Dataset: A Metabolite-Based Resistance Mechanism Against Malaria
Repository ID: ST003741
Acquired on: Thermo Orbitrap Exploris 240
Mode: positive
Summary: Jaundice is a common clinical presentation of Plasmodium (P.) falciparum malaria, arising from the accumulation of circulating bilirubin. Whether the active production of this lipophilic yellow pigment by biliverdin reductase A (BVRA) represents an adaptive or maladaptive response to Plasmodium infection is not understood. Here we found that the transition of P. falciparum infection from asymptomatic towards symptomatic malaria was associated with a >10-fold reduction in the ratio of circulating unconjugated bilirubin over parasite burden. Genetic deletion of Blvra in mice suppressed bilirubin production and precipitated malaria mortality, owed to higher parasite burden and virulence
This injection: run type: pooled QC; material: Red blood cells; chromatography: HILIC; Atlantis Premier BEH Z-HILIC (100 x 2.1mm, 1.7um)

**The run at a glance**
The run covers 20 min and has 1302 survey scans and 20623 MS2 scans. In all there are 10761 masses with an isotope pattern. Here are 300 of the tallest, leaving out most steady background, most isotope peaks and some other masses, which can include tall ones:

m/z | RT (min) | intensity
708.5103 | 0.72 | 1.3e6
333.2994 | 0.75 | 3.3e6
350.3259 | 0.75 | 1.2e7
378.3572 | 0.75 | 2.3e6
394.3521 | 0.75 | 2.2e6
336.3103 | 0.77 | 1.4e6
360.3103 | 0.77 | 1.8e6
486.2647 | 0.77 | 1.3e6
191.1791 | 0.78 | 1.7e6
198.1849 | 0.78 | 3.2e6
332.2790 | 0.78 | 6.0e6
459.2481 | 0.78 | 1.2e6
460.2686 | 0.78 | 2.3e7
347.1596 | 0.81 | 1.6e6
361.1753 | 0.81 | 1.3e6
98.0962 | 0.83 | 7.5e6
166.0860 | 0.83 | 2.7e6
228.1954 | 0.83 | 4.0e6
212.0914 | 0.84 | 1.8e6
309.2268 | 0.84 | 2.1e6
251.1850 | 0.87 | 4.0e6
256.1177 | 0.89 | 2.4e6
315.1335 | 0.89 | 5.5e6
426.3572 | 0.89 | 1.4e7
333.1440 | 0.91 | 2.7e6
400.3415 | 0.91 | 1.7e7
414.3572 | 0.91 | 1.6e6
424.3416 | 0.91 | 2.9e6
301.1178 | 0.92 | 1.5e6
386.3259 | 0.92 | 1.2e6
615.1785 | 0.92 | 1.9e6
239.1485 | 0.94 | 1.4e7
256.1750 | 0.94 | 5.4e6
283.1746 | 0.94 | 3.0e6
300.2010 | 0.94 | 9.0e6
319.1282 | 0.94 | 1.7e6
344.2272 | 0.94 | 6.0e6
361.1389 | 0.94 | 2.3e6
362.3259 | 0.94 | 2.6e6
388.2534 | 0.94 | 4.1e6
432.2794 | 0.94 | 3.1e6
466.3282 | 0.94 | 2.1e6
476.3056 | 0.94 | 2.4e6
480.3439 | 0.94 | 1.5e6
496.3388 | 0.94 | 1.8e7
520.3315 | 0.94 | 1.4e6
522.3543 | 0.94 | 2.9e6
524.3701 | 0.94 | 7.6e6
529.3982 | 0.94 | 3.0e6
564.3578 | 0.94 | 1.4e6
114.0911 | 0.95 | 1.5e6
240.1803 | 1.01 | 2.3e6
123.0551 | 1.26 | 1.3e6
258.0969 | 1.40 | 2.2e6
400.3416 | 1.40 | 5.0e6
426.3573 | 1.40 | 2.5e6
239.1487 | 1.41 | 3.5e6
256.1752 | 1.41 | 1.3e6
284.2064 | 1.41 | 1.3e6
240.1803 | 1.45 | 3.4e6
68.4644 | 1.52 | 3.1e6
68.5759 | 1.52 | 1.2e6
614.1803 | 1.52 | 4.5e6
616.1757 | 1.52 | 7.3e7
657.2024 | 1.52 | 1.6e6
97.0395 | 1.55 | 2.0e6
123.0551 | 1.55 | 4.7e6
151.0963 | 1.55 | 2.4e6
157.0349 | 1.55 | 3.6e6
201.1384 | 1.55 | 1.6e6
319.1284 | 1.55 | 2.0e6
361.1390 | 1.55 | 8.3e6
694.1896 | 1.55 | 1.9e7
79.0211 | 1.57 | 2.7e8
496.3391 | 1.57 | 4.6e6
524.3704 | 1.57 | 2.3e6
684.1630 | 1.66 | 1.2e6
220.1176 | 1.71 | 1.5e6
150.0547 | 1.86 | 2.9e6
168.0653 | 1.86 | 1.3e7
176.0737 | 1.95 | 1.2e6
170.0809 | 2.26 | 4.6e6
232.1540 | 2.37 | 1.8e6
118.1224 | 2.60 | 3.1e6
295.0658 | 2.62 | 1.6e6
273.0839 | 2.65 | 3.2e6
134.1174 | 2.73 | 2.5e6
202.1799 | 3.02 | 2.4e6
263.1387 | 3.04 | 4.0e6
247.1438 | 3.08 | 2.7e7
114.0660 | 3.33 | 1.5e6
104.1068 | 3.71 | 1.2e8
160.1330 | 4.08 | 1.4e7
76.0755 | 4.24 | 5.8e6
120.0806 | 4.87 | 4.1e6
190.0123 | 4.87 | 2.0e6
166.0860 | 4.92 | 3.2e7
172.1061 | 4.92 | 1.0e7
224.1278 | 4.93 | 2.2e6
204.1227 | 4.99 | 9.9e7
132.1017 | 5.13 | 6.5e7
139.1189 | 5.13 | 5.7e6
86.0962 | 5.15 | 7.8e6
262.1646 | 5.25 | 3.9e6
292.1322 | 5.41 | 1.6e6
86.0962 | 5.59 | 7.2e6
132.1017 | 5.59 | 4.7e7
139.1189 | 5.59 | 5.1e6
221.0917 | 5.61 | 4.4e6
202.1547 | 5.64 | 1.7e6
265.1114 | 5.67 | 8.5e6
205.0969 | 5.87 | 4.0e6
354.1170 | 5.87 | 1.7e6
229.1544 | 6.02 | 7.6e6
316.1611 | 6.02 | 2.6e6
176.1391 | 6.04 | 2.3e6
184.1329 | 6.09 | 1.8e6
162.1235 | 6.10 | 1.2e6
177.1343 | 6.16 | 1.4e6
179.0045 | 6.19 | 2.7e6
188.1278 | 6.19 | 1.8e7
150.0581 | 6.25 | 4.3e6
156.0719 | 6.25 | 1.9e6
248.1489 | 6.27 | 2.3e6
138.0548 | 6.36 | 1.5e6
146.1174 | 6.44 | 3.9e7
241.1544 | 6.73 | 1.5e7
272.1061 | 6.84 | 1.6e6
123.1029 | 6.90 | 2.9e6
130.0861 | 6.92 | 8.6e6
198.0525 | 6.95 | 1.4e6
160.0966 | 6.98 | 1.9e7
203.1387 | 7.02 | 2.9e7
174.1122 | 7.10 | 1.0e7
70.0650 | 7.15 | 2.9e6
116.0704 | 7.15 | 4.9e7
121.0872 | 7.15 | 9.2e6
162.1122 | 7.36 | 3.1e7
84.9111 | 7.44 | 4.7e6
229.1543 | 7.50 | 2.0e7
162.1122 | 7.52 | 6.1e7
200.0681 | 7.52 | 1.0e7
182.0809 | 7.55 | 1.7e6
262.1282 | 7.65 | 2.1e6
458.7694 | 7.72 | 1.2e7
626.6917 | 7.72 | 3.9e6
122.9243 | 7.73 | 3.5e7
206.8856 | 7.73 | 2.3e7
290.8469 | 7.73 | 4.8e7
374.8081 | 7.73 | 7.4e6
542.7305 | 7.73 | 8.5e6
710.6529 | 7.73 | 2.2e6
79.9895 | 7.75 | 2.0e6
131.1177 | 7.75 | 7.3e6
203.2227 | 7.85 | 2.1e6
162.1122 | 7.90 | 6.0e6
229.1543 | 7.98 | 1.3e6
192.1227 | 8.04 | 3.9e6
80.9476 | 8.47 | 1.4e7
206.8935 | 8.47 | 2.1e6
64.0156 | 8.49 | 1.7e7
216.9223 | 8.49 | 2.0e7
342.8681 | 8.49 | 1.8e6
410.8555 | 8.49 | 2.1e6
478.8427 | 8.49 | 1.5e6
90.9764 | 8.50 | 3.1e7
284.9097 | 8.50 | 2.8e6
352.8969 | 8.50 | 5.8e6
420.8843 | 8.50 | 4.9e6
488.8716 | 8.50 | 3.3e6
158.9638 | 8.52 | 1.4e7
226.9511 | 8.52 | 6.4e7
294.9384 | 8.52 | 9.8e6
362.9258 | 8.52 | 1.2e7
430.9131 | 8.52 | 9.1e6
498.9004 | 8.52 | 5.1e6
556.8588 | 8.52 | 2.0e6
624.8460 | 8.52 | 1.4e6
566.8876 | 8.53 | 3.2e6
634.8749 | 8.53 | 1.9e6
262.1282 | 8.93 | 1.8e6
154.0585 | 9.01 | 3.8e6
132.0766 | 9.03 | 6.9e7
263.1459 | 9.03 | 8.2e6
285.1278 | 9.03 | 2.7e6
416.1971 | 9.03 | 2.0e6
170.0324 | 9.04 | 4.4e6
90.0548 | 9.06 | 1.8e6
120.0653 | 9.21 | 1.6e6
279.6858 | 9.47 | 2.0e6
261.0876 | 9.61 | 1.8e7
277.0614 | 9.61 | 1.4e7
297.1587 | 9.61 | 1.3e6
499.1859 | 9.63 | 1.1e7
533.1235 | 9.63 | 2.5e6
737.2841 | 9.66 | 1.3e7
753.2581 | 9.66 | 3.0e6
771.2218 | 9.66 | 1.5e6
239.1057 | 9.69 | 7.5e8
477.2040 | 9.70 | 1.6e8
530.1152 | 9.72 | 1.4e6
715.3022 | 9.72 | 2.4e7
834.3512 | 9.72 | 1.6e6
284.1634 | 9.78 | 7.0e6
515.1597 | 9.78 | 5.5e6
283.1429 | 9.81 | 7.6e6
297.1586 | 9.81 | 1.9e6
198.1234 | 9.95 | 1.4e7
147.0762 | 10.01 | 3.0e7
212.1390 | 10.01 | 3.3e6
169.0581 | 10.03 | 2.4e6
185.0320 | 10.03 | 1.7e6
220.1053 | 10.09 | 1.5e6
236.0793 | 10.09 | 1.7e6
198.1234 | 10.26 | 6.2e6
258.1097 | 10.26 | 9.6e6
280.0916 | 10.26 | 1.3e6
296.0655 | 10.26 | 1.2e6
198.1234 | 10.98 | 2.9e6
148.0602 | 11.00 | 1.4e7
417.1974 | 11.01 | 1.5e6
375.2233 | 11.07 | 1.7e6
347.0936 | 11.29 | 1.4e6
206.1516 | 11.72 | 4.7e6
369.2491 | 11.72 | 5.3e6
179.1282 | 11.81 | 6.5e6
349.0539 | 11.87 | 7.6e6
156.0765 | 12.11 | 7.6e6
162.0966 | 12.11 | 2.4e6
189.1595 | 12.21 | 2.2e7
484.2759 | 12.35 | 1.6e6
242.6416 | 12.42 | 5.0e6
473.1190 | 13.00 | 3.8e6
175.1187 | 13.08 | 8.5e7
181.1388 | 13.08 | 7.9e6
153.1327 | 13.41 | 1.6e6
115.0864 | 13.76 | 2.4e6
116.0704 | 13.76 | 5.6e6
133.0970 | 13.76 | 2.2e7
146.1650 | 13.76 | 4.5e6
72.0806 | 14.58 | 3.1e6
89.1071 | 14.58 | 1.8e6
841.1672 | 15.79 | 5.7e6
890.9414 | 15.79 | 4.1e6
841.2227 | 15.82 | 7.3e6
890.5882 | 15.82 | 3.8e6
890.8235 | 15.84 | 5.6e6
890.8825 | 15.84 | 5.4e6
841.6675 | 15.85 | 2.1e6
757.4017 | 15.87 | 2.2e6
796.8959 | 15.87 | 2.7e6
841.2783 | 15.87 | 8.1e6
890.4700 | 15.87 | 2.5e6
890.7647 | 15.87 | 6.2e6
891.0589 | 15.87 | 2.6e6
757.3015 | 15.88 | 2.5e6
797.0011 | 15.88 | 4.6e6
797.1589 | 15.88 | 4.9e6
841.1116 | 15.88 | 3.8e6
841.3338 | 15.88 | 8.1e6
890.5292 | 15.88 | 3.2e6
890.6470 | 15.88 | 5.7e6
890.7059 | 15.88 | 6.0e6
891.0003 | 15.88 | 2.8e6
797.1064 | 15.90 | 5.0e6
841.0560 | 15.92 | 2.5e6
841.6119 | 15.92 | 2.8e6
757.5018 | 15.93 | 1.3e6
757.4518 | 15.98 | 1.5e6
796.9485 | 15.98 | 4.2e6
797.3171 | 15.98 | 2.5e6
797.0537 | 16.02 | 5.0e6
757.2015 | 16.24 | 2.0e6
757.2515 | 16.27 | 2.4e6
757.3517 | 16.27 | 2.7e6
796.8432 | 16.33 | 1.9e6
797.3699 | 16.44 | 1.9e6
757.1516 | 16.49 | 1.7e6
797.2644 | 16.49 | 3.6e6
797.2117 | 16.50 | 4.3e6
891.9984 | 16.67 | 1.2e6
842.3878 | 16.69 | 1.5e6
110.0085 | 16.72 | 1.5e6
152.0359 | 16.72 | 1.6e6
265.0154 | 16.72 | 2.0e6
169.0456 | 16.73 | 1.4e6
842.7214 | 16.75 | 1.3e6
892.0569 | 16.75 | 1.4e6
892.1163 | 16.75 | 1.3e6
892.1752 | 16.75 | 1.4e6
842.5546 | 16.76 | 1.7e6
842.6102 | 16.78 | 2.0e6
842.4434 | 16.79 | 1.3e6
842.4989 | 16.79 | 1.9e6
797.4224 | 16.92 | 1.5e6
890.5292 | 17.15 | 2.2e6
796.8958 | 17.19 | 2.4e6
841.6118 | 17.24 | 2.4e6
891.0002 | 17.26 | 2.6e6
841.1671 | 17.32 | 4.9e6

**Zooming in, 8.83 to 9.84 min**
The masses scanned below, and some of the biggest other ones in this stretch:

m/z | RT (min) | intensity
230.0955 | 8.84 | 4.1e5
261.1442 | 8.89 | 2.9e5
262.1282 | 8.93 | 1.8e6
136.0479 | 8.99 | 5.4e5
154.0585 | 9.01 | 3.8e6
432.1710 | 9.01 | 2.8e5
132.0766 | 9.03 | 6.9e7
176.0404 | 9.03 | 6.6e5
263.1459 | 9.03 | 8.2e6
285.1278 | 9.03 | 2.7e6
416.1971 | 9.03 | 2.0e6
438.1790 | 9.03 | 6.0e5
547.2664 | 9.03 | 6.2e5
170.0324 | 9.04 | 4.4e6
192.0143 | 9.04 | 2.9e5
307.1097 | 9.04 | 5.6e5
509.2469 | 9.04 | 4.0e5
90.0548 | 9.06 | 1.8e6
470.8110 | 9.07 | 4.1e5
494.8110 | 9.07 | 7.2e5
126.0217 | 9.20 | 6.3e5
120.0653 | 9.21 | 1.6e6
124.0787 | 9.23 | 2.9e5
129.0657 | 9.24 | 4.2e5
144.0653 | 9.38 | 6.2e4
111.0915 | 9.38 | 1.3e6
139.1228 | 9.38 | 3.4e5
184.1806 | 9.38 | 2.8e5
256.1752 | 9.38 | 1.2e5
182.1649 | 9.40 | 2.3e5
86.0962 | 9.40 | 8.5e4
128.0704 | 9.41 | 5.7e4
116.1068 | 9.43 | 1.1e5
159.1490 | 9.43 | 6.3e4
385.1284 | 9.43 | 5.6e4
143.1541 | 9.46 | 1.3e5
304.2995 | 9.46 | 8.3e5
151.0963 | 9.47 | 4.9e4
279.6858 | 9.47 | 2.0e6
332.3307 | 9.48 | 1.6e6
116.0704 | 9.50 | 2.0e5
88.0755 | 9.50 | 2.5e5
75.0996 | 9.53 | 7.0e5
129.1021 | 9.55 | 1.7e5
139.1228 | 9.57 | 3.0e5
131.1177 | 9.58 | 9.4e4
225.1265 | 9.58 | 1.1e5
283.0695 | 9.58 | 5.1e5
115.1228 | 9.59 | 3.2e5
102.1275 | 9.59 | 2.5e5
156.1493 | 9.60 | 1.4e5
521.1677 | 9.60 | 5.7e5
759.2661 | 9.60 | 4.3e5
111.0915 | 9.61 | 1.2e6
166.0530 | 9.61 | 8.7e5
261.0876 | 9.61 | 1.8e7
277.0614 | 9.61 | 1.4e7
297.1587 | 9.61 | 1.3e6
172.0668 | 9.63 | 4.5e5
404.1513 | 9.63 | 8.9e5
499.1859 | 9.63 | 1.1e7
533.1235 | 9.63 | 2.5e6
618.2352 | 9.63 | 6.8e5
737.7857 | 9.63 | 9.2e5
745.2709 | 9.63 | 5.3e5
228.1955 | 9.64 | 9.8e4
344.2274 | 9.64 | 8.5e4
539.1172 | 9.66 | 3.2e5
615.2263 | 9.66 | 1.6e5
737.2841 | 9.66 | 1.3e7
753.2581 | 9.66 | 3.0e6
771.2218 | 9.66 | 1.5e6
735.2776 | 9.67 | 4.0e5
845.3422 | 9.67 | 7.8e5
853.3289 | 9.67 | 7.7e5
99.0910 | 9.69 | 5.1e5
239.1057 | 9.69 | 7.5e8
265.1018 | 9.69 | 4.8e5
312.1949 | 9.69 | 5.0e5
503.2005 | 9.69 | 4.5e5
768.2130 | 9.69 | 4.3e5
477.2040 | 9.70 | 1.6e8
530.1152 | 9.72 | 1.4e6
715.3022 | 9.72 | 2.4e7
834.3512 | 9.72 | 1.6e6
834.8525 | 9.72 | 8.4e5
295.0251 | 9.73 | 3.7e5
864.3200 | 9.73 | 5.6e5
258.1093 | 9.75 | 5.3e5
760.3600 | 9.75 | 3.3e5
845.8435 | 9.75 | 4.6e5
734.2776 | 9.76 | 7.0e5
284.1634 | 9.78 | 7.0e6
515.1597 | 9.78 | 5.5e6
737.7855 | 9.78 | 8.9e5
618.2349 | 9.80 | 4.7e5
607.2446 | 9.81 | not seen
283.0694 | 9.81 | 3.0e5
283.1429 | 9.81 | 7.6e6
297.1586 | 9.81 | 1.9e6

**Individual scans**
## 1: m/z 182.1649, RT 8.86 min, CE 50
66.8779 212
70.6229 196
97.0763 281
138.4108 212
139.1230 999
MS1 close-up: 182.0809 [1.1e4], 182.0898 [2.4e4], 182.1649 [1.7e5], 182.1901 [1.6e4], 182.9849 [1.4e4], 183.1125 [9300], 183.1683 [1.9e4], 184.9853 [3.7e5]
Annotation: The ion is C10H20N3+. Estimated probability 0.99.
Peaks: 139.1230: C8H15N2+ | 97.0763: C5H9N2+

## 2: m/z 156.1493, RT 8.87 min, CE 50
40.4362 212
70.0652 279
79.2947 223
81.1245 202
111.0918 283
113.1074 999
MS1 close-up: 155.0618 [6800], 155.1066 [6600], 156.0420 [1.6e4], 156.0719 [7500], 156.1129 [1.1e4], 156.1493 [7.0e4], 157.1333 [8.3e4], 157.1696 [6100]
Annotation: The ion is C8H18N3+. Estimated probability 0.99.
Peaks: 113.1074: C6H13N2+ | 111.0918: C6H11N2+ | 70.0652: C4H8N+

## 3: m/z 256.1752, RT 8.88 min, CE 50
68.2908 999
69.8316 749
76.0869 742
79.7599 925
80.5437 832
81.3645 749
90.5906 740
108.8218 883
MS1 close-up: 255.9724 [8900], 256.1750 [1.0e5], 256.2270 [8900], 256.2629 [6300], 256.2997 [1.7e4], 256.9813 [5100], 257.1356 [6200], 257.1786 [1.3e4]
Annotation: The ion is C10H26NO6+. Another ion of the same compound would help confirm this. Much of the strong signal is not assigned to this ion.

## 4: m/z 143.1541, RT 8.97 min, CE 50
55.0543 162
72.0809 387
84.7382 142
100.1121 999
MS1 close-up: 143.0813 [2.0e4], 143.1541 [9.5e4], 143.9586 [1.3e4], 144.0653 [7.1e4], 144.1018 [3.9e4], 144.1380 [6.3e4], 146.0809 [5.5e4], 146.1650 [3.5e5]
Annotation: The ion is C8H19N2+. Estimated probability 1.00.
Peaks: 100.1121: C6H14N+ | 72.0809: C4H10N+ | 55.0543: C4H7+

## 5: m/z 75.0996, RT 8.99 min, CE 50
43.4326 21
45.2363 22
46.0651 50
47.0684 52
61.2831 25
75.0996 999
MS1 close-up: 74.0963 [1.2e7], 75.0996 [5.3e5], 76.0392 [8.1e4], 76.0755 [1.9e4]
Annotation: The ion is C4H12N+. What was isolated is the M+1 isotope of that ion.

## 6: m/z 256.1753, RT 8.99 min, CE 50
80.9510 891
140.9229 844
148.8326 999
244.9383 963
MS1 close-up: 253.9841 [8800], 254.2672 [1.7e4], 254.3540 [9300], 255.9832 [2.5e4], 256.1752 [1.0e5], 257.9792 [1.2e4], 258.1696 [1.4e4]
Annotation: Best ion formula, uncertain: C10H26NO6+. Another ion of the same compound would help confirm this. Much of the strong signal is not assigned to this ion.

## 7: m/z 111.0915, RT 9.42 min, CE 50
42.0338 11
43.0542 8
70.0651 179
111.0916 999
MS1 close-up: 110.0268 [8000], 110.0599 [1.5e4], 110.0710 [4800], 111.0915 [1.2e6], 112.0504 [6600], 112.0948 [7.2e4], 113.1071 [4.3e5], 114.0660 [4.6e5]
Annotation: The ion is C6H11N2+. Estimated probability 0.99.
Peaks: 111.0916: C6H11N2+ (precursor) | 70.0651: C4H8N+ | 43.0542: C3H7+ | 42.0338: C2H4N+

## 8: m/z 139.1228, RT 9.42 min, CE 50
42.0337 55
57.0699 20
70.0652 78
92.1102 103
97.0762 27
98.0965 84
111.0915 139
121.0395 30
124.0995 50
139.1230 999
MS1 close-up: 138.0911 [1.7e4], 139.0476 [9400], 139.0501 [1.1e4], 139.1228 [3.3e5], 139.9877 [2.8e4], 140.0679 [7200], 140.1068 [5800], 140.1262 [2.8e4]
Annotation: The ion is C8H15N2+. Estimated probability 1.00.
Peaks: 139.1230: C8H15N2+ (precursor) | 111.0915: C6H11N2+ | 98.0965: C6H12N+ | 97.0762: C5H9N2+ | 70.0652: C4H8N+ | 57.0699: C4H9+ | 42.0337: C2H4N+

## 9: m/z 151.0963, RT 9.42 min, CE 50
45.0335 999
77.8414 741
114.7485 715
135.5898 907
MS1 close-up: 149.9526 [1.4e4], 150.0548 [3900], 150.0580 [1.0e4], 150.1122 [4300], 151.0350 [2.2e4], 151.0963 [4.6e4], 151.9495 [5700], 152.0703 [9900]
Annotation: The ion is C6H15O4+. A better scan would help confirm this. Much of the strong signal is not assigned to this ion.

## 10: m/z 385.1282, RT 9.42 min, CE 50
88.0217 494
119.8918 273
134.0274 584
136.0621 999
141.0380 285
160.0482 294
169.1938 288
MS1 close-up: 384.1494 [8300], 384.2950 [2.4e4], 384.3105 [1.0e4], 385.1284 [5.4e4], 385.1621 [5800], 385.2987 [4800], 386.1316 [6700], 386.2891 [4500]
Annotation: [M+H]+ of C14H20N6O5S, probably S-adenosylhomocysteine, Nc1ncnc2c1ncn2C1OC(CSCCC(N)C(=O)O)C(O)C1O. Estimated probability 0.80.
Candidates for C14H20N6O5S [M+H]+, with the chance of each: S-adenosylhomocysteine, Nc1ncnc2c1ncn2C1OC(CSCCC(N)C(=O)O)C(O)C1O, p=0.80 | other, p=0.20
Peaks: 136.0621: C5H6N5+ protonated adenine | 134.0274: C4H8NO2S+ (*SCCC(N)C(=O)O) | 88.0217: C3H6NS+

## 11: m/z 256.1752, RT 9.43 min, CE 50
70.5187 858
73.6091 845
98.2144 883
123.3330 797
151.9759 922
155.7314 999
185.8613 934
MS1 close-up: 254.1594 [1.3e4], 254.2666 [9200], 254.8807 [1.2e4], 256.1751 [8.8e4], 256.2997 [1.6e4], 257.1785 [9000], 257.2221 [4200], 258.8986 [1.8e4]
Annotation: The ion is C10H26NO6+. Another ion of the same compound would help confirm this. Much of the strong signal is not assigned to this ion.

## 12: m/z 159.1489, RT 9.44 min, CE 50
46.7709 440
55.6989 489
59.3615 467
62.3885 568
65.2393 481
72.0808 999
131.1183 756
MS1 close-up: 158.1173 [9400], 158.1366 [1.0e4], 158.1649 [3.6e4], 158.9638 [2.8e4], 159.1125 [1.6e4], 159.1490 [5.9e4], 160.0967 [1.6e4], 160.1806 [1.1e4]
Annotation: The ion is C8H19N2O+. Much of the strong signal is not assigned to this ion. The spectrum may be mixed.

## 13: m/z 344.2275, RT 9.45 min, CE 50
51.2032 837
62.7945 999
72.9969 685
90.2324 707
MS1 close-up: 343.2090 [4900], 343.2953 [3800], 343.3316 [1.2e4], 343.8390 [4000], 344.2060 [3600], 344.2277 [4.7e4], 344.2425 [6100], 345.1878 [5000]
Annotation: Best ion formula, uncertain: C14H34NO8+. A better scan would help confirm this. Much of the strong signal is not assigned to this ion.

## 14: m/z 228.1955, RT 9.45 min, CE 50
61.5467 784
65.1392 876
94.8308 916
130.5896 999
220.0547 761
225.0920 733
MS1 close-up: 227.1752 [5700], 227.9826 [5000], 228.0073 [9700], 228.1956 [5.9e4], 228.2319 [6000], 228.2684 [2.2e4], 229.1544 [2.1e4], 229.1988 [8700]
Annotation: The ion is C13H26NO2+. A better scan would help confirm this. Much of the strong signal is not assigned to this ion.

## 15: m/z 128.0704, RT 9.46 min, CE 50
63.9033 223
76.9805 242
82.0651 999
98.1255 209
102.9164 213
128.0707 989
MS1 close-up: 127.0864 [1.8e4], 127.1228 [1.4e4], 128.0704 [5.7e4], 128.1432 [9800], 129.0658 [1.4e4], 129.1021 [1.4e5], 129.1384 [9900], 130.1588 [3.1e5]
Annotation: Likely formula C6H9NO2 ([M+H]+, ion C6H10NO2+). Estimated probability 0.78.
Candidates for C6H9NO2 [M+H]+, with the chance of each: 2,3,4,5-tetrahydropyridine-2-carboxylic acid, O=C(O)C1CCCC=N1, p=0.10 | 4-Methylene-proline, C=C1CNC(C(=O)O)C1, p=0.05 | other, p=0.85
Peaks: 128.0707: C6H10NO2+ (precursor) | 82.0651: C5H8N+

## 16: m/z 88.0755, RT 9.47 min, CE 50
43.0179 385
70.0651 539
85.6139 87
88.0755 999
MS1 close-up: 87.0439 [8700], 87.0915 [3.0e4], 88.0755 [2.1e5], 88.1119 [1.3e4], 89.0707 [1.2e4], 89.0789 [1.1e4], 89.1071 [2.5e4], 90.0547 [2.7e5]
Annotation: The ion is C4H10NO+. May be an in-source fragment. Estimated probability 1.00.
Peaks: 88.0755: C4H10NO+ (precursor) | 70.0651: C4H8N+ | 43.0179: C2H3O+

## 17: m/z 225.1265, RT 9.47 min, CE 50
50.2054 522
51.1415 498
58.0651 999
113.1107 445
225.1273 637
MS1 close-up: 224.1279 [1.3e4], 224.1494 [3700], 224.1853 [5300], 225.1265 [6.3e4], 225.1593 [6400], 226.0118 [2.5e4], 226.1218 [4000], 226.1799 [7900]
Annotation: The ion is C8H21N2O3S+. A better scan would help confirm this.

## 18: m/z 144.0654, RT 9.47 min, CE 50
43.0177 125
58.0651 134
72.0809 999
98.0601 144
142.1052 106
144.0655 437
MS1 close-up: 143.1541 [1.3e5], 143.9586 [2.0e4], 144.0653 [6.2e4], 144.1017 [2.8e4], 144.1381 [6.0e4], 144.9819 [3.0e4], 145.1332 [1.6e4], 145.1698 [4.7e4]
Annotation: Likely formula C6H9NO3 ([M+H]+, ion C6H10NO3+). Estimated probability 0.86. The spectrum may be mixed.
Candidates for C6H9NO3 [M+H]+, with the chance of each: Trimethadione, CN1C(=O)OC(C)(C)C1=O, p=0.44 | other, p=0.56
Peaks: 144.0655: C6H10NO3+ (precursor) | 98.0601: C5H8NO+ | 72.0809: C4H10N+ | 58.0651: C3H8N+ | 43.0177: C2H3O+

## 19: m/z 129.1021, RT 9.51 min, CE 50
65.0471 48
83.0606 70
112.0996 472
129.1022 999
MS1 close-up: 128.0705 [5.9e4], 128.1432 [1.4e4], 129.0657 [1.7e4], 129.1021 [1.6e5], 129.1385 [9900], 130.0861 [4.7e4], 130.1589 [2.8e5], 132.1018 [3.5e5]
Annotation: The ion is C6H13N2O+. Estimated probability 0.98.
Peaks: 129.1022: C6H13N2O+ (precursor) | 83.0606: C4H7N2+

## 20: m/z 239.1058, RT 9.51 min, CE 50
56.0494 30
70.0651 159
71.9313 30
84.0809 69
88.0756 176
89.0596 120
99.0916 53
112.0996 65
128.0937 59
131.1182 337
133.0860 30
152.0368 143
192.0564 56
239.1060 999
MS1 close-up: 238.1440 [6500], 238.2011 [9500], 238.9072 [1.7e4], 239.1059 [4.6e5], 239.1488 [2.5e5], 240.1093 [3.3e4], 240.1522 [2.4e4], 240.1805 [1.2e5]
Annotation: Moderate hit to 4-(2-Hydroxyethyl)-1-piperazineethanesulfonic acid, O=S(=O)([O-])CCN1CC[NH+](CCO)CC1; C8H18N2O4S as [M+H]+. The formula is firmer than the structure.
Peaks: 239.1060: C8H19N2O4S+ (precursor) | 152.0368: C4H10NO3S+ | 131.1182: C6H15N2O+ | 99.0916: C5H11N2+ | 88.0756: C4H10NO+ | 84.0809: C5H10N+ | 70.0651: C4H8N+

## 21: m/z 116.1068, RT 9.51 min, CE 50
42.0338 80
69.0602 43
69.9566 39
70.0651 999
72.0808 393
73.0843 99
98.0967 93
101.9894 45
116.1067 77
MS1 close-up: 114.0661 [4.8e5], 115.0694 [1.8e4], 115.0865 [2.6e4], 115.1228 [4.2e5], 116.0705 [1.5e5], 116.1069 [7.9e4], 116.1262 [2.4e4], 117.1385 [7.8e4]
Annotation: The ion is C6H14NO+. Estimated probability 1.00.
Peaks: 116.1067: C6H14NO+ (precursor) | 98.0967: C6H12N+ | 72.0808: C4H10N+ | 70.0651: C4H8N+ | 42.0338: C2H4N+

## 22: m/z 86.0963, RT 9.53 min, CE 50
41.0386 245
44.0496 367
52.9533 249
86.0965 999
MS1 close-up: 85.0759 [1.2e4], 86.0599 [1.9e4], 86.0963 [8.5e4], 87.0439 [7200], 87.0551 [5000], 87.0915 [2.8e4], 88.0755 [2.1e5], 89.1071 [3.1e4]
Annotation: The ion is C5H12N+. May be an in-source fragment. Estimated probability 1.00.
Peaks: 86.0965: C5H12N+ (precursor) | 44.0496: C2H6N+ | 41.0386: C3H5+

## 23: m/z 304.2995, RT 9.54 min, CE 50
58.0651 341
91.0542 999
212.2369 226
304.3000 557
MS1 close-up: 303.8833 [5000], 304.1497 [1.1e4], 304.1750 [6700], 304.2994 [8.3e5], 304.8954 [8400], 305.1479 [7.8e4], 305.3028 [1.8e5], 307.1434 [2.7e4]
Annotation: [M]+ of C21H38N: Benzododecinium, CCCCCCCCCCCC[N+](C)(C)Cc1ccccc1, or an isomer much like it. Estimated probability 0.97. Likely class: Benzene and substituted derivatives.
Peaks: 304.3000: C21H38N+ (precursor) | 212.2369: C14H30N+ | 91.0542: C7H7+ | 58.0651: C3H8N+

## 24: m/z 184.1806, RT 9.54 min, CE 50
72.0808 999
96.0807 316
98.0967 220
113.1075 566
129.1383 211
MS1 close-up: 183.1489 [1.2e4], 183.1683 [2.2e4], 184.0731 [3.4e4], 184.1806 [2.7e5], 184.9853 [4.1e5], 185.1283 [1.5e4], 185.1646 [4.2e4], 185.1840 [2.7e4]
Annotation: Likely formula C10H21N3 ([M+H]+, ion C10H22N3+). Estimated probability 0.91.
Candidates for C10H21N3 [M+H]+, with the chance of each: N'-(3,4,5,6-tetrahydro-2H-azepin-7-yl)butane-1,4-diamine, NCCCCNC1=NCCCCC1, p=0.18 | other, p=0.82
Peaks: 129.1383: C7H17N2+ | 113.1075: C6H13N2+ | 98.0967: C6H12N+ | 96.0807: C6H10N+ | 72.0808: C4H10N+

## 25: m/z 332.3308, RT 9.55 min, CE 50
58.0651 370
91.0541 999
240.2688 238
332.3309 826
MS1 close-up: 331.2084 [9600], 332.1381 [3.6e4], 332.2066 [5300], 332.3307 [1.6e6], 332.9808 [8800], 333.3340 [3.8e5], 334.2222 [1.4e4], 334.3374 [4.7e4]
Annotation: The ion is C23H42N+. Estimated probability 1.00.
Peaks: 332.3309: C23H42N+ (precursor) | 240.2688: C16H34N+ | 91.0541: C7H7+ | 58.0651: C3H8N+

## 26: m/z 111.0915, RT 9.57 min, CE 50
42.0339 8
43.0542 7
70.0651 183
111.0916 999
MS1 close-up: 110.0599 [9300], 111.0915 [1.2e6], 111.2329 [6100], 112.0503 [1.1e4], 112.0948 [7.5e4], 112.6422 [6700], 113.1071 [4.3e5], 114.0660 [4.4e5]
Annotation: The ion is C6H11N2+. Estimated probability 0.99.
Peaks: 111.0916: C6H11N2+ (precursor) | 70.0651: C4H8N+ | 42.0339: C2H4N+

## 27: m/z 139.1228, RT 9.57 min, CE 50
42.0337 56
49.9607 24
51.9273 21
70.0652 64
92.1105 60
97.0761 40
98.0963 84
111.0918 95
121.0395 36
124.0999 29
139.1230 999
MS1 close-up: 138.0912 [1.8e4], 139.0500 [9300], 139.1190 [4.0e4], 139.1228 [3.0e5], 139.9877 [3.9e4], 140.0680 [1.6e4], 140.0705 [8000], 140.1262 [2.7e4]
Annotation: The ion is C8H15N2+. Estimated probability 1.00.
Peaks: 139.1230: C8H15N2+ (precursor) | 111.0918: C6H11N2+ | 98.0963: C6H12N+ | 97.0761: C5H9N2+ | 70.0652: C4H8N+ | 42.0337: C2H4N+

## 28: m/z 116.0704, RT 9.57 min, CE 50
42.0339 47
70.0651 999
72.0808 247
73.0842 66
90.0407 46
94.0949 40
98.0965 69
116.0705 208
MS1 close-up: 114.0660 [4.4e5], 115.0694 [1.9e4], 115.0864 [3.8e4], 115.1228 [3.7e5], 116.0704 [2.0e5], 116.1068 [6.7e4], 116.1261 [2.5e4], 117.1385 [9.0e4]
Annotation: Best structure, with high confidence: Proline, O=C(O)C1CCCN1 (C5H9NO2, [M+H]+). Estimated probability 0.94. Likely class: Carboxylic acids and derivatives.
Candidates for C5H9NO2 [M+H]+, with the chance of each: Proline, O=C(O)C1CCCN1, p=0.94 | other, p=0.06
Peaks: 116.0705: C5H10NO2+ (precursor) | 72.0808: C4H10N+ | 70.0651: C4H8N+ pyrrolinium (proline/pyrrolidine immonium) | 42.0339: C2H4N+

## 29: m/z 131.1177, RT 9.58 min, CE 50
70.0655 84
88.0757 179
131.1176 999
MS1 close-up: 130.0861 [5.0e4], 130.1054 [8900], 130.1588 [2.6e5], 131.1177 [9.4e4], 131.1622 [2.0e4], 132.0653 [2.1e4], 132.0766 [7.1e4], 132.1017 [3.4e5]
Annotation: The ion is C6H15N2O+. May be an in-source fragment. Estimated probability 1.00.
Peaks: 131.1176: C6H15N2O+ (precursor) | 88.0757: C4H10NO+ | 70.0655: C4H8N+

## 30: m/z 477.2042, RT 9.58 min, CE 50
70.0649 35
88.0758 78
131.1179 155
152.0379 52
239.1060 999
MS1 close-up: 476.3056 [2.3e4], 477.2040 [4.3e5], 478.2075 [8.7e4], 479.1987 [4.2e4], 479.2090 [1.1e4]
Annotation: Elutes with scan 20, and the two masses fit one molecule, C8H18N2O4S, as [M+H]+ there and [2M+H]+ here. The ion is then C16H37N4O8S2+.
Peaks: 152.0379: C4H10NO3S+ | 131.1179: C6H15N2O+ | 88.0758: C4H10NO+

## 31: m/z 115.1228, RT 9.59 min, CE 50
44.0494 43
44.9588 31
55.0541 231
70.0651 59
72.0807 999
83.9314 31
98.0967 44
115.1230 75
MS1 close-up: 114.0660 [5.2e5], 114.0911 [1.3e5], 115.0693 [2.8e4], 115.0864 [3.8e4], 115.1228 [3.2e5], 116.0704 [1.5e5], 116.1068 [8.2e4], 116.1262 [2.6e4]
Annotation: Likely formula C6H14N2 ([M+H]+, ion C6H15N2+). Estimated probability 0.74.
Candidates for C6H14N2 [M+H]+, with the chance of each: 2,4,5-trimethylimidazolidine, CC1NC(C)C(C)N1, p=0.05 | 2-methyl-1,3-diazepane, CC1NCCCCN1, p=0.04 | N'-ethenylbutane-1,4-diamine, C=CNCCCCN, p=0.04 | 2-(aziridin-1-yl)-2-methylpropan-1-amine, CC(C)(CN)N1CC1, p=0.03 | other, p=0.84
Peaks: 115.1230: C6H15N2+ (precursor) | 98.0967: C6H12N+ | 72.0807: C4H10N+ | 70.0651: C4H8N+ | 55.0541: C4H7+ | 44.0494: C2H6N+

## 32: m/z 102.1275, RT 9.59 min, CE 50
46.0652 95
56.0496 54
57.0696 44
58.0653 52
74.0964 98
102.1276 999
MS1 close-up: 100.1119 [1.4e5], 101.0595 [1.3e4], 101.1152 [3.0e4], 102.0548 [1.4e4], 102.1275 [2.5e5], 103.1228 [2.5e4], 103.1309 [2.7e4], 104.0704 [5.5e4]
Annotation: The ion is C6H16N+. Estimated probability 1.00.
Peaks: 102.1276: C6H16N+ (precursor) | 74.0964: C4H12N+ | 58.0653: C3H8N+ | 57.0696: C4H9+ | 46.0652: C2H8N+

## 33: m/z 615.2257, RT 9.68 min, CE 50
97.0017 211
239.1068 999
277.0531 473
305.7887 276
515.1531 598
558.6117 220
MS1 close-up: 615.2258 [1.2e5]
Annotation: Formula candidates: C26H40NaO15+ 0.09.

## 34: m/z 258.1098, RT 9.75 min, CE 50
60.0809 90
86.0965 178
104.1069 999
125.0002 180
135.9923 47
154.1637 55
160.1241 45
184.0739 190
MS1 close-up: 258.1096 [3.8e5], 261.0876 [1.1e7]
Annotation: Level 2: Glycero-3-phosphocholine | C8H21NO6P | [M]+ | C[N+](C)(C)CCOP(=O)(O)OCC(O)CO.
Peaks: 184.0739: C5H15NO4P+ | 125.0002: C2H6O4P+ | 104.1069: C5H14NO+ | 86.0965: C5H12N+ | 60.0809: C3H10N+

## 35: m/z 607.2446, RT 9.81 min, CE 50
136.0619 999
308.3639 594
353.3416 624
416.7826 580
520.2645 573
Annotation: Best ion formula, uncertain: C36H35N2O7+. A better scan would help confirm this. Much of the strong signal is not assigned to this ion.

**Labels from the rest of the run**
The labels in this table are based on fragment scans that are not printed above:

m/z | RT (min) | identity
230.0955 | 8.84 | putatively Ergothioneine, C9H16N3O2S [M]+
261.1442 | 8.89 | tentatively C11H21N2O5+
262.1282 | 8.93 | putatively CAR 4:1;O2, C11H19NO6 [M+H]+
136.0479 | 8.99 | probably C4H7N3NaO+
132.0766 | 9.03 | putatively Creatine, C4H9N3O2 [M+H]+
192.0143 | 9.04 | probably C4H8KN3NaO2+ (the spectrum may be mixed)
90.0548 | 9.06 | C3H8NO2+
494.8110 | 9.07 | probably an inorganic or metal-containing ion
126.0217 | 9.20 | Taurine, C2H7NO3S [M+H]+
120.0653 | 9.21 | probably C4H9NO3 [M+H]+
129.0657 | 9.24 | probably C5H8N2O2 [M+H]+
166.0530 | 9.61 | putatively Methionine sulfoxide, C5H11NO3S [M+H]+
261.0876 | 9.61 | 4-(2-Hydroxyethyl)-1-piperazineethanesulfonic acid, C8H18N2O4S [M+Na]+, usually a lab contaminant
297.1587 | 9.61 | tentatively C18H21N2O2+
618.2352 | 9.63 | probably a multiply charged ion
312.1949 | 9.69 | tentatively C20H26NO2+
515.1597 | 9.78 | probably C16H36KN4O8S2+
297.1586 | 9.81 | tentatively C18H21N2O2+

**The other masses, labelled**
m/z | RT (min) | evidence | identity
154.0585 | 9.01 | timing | probably [M+Na]+ of the molecule that gives 132.0766 (putatively Creatine)
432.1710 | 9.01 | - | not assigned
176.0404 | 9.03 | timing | probably [M+2Na-H]+ of the molecule that gives 132.0766 (putatively Creatine)
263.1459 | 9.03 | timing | probably [2M+H]+ of the molecule that gives 132.0766 (putatively Creatine)
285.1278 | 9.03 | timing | probably [2M+Na]+ of the molecule that gives 132.0766 (putatively Creatine)
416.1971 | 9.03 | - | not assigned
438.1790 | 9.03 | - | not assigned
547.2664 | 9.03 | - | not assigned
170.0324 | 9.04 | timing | probably [M+K]+ of the molecule that gives 132.0766 (putatively Creatine)
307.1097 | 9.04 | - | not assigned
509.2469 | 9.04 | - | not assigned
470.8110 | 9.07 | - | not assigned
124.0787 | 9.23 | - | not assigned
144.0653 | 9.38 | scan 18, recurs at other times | probably C6H9NO3 [M+H]+ (the spectrum may be mixed) (perhaps background, or a peak's tail)
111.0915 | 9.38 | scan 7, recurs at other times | C6H11N2+ (perhaps background, or a peak's tail)
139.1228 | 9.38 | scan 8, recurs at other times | C8H15N2+ (perhaps background, or a peak's tail)
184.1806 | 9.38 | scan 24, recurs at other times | probably C10H21N3 [M+H]+ (perhaps background, or a peak's tail)
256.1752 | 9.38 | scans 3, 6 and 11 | probably C10H26NO6+ (the spectrum may be mixed)
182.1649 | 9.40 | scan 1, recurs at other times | C10H20N3+ (perhaps background, or a peak's tail)
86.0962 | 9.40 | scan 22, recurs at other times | C5H12N+ (perhaps background, or a peak's tail)
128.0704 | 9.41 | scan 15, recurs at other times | probably C6H9NO2 [M+H]+ (perhaps background, or a peak's tail)
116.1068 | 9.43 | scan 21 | C6H14NO+
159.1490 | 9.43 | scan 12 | probably C8H19N2O+ (the spectrum may be mixed)
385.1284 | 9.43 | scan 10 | likely S-adenosylhomocysteine, C14H20N6O5S [M+H]+
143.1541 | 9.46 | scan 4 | C8H19N2+
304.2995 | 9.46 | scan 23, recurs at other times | Benzododecinium or an isomer, C21H38N [M]+, usually a lab contaminant (perhaps background, or a peak's tail)
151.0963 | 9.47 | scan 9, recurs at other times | probably C6H15O4+ (the spectrum may be mixed) (perhaps background, or a peak's tail)
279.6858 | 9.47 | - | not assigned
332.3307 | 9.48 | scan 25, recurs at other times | C23H42N+ (perhaps background, or a peak's tail)
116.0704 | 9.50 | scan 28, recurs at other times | Proline, C5H9NO2 [M+H]+ (perhaps background, or a peak's tail)
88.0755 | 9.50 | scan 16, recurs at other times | C4H10NO+ (perhaps background, or a peak's tail)
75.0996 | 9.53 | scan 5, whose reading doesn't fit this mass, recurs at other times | not assigned (perhaps background, or a peak's tail)
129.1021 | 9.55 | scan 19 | C6H13N2O+
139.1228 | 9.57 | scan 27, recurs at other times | C8H15N2+ (perhaps background, or a peak's tail)
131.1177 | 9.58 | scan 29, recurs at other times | C6H15N2O+ (perhaps background, or a peak's tail)
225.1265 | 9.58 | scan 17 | probably C8H21N2O3S+
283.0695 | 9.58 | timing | probably [M+2Na-H]+ of the molecule that gives 261.0876 (C8H18N2O4S), usually a lab contaminant
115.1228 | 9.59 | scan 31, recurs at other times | probably C6H14N2 [M+H]+ (perhaps background, or a peak's tail)
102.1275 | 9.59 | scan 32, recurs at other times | C6H16N+ (perhaps background, or a peak's tail)
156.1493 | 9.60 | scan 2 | C8H18N3+
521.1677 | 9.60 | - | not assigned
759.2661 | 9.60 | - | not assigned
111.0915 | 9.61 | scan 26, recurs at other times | C6H11N2+ (perhaps background, or a peak's tail)
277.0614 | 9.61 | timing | probably [M+K]+ of the molecule that gives 261.0876 (C8H18N2O4S), usually a lab contaminant
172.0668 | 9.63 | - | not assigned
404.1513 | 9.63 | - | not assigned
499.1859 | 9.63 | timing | probably [2M+Na]+ of the molecule that gives 261.0876 (C8H18N2O4S), usually a lab contaminant
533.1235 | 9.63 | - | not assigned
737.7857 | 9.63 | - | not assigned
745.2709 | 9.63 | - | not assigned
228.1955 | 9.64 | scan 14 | probably C13H26NO2+ (the spectrum may be mixed)
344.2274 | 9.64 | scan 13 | tentatively C14H34NO8+ (the spectrum may be mixed)
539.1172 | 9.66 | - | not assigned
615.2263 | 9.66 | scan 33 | not assigned
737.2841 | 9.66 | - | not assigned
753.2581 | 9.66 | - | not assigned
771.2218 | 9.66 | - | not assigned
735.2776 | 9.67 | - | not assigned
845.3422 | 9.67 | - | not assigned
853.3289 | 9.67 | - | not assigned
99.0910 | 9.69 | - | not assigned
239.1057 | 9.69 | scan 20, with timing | probably [M+H]+ of the molecule that gives 261.0876 (C8H18N2O4S), usually a lab contaminant
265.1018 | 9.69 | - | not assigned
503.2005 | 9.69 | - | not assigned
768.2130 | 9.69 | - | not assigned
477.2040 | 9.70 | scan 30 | C16H37N4O8S2+
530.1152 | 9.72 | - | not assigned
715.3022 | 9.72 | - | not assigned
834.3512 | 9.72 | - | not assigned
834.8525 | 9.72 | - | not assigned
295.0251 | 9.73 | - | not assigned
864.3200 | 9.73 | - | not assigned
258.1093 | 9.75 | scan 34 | putatively Glycero-3-phosphocholine, C8H21NO6P [M]+
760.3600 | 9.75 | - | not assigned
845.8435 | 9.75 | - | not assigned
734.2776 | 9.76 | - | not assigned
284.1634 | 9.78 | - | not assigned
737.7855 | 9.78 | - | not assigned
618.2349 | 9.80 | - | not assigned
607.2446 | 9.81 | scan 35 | tentatively C36H35N2O7+ (the spectrum may be mixed) (not in the survey scan, so doubtful)
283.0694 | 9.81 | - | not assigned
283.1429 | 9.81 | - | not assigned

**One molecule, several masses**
- At 9.03 min, 6 masses probably come from one molecule, putatively Creatine (C4H9N3O2): 132.0766 [M+H]+, 154.0585 [M+Na]+, 170.0324 [M+K]+, 176.0404 [M+2Na-H]+, 263.1459 [2M+H]+ and 285.1278 [2M+Na]+.
- At 9.61 min, 5 masses probably come from one molecule, 4-(2-Hydroxyethyl)-1-piperazineethanesulfonic acid (C8H18N2O4S), usually a lab contaminant: 261.0876 [M+Na]+, 239.1057 [M+H]+, 277.0614 [M+K]+, 283.0695 [M+2Na-H]+ and 499.1859 [2M+Na]+.